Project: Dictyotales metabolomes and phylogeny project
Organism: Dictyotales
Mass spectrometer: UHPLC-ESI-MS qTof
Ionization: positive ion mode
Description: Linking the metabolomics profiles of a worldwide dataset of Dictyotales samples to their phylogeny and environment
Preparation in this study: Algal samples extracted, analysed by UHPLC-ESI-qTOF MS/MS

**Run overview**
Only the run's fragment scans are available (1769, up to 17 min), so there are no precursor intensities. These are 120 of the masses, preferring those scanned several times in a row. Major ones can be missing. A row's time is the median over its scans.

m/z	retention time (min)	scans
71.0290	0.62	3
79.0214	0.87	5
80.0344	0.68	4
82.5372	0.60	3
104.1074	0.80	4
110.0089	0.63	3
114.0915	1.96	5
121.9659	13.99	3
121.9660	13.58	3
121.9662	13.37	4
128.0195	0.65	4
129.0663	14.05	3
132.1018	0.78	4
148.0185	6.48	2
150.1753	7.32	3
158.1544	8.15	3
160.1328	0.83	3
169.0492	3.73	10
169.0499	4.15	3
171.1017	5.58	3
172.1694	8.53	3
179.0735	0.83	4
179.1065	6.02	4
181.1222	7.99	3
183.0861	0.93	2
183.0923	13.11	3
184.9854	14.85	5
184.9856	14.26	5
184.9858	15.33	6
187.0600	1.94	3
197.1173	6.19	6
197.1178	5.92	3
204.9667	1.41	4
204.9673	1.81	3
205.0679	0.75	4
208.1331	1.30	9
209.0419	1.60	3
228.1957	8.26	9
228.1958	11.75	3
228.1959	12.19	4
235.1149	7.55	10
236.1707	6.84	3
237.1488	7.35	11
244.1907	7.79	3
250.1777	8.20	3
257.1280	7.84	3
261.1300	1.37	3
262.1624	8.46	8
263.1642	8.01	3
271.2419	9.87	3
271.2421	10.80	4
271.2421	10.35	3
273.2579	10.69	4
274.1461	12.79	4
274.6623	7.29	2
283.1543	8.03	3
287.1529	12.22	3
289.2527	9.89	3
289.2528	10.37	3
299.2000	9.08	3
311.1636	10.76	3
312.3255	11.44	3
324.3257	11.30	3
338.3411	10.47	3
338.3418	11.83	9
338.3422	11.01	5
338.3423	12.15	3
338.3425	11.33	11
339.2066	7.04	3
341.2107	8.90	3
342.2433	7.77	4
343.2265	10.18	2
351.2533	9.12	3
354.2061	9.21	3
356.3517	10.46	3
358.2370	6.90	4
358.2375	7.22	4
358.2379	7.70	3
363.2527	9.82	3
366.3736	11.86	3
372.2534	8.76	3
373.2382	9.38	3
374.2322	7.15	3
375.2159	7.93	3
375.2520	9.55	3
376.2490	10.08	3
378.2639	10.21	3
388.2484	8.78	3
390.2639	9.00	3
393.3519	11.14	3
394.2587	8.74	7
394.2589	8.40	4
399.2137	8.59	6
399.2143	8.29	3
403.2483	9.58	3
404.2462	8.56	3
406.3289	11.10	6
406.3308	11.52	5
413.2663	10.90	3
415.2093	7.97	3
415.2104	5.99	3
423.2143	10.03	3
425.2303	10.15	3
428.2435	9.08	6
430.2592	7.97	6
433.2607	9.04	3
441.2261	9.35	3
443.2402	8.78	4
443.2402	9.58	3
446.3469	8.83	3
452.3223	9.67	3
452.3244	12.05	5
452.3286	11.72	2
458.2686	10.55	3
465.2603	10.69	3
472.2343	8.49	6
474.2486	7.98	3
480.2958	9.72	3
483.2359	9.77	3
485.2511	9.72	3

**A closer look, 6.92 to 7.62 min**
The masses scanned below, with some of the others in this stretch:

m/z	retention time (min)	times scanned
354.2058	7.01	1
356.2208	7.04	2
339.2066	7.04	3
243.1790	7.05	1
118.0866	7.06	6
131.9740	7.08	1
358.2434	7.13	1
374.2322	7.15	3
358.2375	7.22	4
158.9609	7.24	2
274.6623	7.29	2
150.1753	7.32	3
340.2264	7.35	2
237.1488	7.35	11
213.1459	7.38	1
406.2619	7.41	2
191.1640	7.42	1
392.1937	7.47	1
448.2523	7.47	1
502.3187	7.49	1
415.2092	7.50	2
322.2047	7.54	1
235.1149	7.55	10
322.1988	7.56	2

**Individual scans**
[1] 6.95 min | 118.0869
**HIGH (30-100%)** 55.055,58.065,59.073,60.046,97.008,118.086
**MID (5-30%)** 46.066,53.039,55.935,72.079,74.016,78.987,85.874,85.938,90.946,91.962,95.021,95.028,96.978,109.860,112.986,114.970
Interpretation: Precursor loses C2H4O2 to 58.065. Small ions: 58.065 C3H8N+, 55.055 C4H7+, 46.066 C2H8N+. No formula scored well. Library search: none.

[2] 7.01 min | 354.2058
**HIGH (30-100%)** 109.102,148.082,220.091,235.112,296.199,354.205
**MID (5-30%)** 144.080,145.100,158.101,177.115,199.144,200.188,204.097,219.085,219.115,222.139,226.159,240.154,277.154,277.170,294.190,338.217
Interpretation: The ion is C22H28NO3+.

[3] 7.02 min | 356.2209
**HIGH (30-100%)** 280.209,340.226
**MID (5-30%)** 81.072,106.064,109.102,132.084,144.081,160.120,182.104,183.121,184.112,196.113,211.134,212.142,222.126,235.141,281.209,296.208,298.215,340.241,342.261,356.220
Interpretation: Tentative composition C22H30NO3+.

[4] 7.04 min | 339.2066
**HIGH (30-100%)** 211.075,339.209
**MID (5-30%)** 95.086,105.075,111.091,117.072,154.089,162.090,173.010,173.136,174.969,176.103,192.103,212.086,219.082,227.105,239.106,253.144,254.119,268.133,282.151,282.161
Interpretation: Tentative composition C21H27N2O2+.

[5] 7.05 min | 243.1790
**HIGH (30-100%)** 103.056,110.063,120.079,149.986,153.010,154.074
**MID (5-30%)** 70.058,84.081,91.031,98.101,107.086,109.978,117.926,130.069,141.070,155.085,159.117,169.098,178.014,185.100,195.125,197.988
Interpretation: No formula scored well. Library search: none.

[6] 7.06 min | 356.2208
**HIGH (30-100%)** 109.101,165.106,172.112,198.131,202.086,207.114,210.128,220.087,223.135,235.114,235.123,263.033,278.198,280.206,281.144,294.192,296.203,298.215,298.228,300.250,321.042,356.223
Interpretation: Tentative composition C22H30NO3+.

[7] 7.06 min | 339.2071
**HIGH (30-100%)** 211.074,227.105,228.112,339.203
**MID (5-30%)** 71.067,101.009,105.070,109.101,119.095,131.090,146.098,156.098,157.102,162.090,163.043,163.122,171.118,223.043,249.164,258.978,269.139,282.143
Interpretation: Small ions: 163.122 C10H15N2+, 109.101 C8H13+, 105.070 C8H9+. No formula scored well. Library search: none.

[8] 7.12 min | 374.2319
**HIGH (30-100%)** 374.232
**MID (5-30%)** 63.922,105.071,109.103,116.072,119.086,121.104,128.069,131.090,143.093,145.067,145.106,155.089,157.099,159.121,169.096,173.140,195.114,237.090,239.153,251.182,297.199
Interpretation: Tentative composition C22H32NO4+.

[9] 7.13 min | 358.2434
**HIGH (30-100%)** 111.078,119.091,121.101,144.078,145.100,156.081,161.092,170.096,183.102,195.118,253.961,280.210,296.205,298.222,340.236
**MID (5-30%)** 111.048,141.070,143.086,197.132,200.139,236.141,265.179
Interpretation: Precursor loses C2H4O2 to 298.222. Small ions: 161.092 C6H13N2O3+, 156.081 C11H10N+, 143.086 C11H11+, 141.070 C11H9+, 121.101 C9H13+. No formula scored well. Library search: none.

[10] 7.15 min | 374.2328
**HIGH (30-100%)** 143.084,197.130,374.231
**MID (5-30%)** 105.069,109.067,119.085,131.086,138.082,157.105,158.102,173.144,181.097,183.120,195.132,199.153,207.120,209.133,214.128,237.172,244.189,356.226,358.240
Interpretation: Tentative composition C22H32NO4+.

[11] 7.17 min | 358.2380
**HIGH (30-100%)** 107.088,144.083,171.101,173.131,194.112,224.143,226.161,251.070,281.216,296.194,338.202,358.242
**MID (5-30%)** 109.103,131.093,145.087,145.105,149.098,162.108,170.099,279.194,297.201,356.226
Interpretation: No formula scored well. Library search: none.

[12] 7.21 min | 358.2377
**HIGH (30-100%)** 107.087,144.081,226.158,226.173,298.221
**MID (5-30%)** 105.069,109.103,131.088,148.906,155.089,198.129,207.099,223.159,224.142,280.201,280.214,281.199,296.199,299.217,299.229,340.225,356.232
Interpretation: Small ions: 144.081 C10H10N+, 105.069 C8H9+. No formula scored well. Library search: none.

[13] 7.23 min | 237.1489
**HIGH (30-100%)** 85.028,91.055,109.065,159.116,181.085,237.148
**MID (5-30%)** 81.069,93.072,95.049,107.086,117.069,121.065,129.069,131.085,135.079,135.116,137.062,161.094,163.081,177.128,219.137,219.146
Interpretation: Ion C14H21O3+, likely [M+H]+ of C14H20O3; structure open.
Annotated peaks: 81.069 C6H9+; 85.028 C4H5O2+; 91.055 C7H7+; 95.049 C6H7O+; 107.086 C8H11+; 109.065 C7H9O+; 121.065 C8H9O+; 131.085 C10H11+; 135.116 C10H15+; 159.116 C12H15+ (C2H6O3 lost); 177.128 C12H17O+ (C2H4O2 lost); 219.137 C14H19O2+ (H2O lost); 237.148 C14H21O3+ (precursor)

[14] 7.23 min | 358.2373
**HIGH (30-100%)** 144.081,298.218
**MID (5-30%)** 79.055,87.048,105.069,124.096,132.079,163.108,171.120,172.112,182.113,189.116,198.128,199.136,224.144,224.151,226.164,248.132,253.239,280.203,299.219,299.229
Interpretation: Tentative composition C22H32NO3+.

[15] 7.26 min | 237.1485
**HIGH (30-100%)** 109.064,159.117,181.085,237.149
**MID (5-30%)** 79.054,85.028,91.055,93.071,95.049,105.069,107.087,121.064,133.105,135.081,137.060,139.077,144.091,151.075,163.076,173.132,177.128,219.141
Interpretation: Ion C14H21O3+, likely [M+H]+ of C14H20O3; structure open.
Annotated peaks: 79.054 C6H7+; 85.028 C4H5O2+; 91.055 C7H7+; 93.071 C7H9+; 95.049 C6H7O+; 105.069 C8H9+; 109.064 C7H9O+; 135.081 C9H11O+; 137.060 C8H9O2+; 151.075 C9H11O2+ (C5H10O lost); 159.117 C12H15+ (C2H6O3 lost); 173.132 C13H17+ (CH2O2 + H2O lost); 177.128 C12H17O+ (C2H4O2 lost); 181.085 C10H13O3+ (C4H8 lost); 237.149 C14H21O3+ (precursor)

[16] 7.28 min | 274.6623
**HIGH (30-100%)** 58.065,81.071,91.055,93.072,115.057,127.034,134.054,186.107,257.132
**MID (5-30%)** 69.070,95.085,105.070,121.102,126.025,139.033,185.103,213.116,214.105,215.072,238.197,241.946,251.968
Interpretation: Small ions: 69.070 C5H9+, 58.065 C3H8N+. No formula scored well. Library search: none.

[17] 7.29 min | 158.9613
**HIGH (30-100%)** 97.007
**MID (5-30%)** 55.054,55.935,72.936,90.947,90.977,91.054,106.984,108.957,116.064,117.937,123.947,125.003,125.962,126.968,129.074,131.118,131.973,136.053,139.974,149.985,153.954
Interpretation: Reads as salt cluster ion. A better scan would help confirm this.

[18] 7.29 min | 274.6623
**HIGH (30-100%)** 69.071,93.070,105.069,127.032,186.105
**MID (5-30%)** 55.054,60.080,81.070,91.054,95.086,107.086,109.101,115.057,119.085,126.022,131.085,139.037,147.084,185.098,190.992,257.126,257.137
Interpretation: Small ions: 55.054 C4H7+. No formula scored well. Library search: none.

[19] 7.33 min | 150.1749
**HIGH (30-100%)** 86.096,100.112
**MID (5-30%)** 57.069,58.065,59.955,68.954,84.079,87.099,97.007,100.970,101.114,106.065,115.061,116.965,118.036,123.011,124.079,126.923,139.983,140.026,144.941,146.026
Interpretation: No formula scored well. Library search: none.

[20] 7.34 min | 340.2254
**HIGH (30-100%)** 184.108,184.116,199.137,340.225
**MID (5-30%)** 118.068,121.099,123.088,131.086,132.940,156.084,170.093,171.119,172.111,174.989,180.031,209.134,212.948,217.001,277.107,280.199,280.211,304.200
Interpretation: Small ions: 172.111 C12H14N+, 131.086 C10H11+. No formula scored well. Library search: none.

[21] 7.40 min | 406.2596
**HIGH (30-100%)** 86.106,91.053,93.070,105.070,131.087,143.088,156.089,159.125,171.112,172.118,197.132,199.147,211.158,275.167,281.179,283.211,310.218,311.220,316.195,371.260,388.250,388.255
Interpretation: Precursor loses H2O to 388.250. Small ions: 105.070 C8H9+, 93.070 C7H9+, 91.053 C7H7+. Often a marker: 91.053 (benzyl or tropylium); isomers are possible. No formula scored well. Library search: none.

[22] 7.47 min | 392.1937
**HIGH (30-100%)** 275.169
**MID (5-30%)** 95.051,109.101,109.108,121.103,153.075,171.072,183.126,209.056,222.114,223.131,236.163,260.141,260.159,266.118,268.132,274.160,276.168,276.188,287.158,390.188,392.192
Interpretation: Small ions: 109.101 C8H13+. No formula scored well. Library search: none.

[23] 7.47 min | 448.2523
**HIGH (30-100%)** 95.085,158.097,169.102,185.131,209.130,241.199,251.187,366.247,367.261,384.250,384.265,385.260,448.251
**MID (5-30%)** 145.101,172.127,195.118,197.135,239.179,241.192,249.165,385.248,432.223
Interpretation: Small ions: 169.102 C13H13+, 158.097 C11H12N+, 145.101 C11H13+, 95.085 C7H11+. No formula scored well. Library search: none.

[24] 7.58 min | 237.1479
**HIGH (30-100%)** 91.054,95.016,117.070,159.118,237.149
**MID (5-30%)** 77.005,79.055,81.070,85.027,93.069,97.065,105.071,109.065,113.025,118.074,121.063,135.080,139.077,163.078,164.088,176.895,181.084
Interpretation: The ion is C14H21O3+. A better scan would help confirm this.

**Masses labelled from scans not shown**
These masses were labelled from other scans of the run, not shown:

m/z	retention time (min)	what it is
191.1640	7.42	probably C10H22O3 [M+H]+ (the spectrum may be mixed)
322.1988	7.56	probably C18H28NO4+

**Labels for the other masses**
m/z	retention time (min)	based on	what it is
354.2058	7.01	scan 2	probably C22H28NO3+
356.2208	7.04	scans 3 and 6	tentatively C22H30NO3+
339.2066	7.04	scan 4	tentatively C21H27N2O2+
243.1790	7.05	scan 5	no label
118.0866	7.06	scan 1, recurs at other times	no label (perhaps background, or a peak's tail)
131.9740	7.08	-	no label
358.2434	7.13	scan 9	no label
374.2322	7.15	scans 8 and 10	tentatively C22H32NO4+
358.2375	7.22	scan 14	tentatively C22H32NO3+
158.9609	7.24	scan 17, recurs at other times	probably a salt cluster ion (perhaps background, or a peak's tail)
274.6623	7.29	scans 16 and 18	no label
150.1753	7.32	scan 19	no label
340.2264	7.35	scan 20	no label
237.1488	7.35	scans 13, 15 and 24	probably C14H20O3 [M+H]+
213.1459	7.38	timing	probably [M+Na]+ of the molecule that gives 191.1640 (C10H22O3)
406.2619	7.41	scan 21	no label
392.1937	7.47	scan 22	no label
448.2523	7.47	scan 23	no label
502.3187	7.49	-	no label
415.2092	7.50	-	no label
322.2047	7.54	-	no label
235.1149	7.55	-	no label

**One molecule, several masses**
- At 7.42 min, 2 masses probably come from one molecule, C10H22O3: 191.1640 [M+H]+ and 213.1459 [M+Na]+.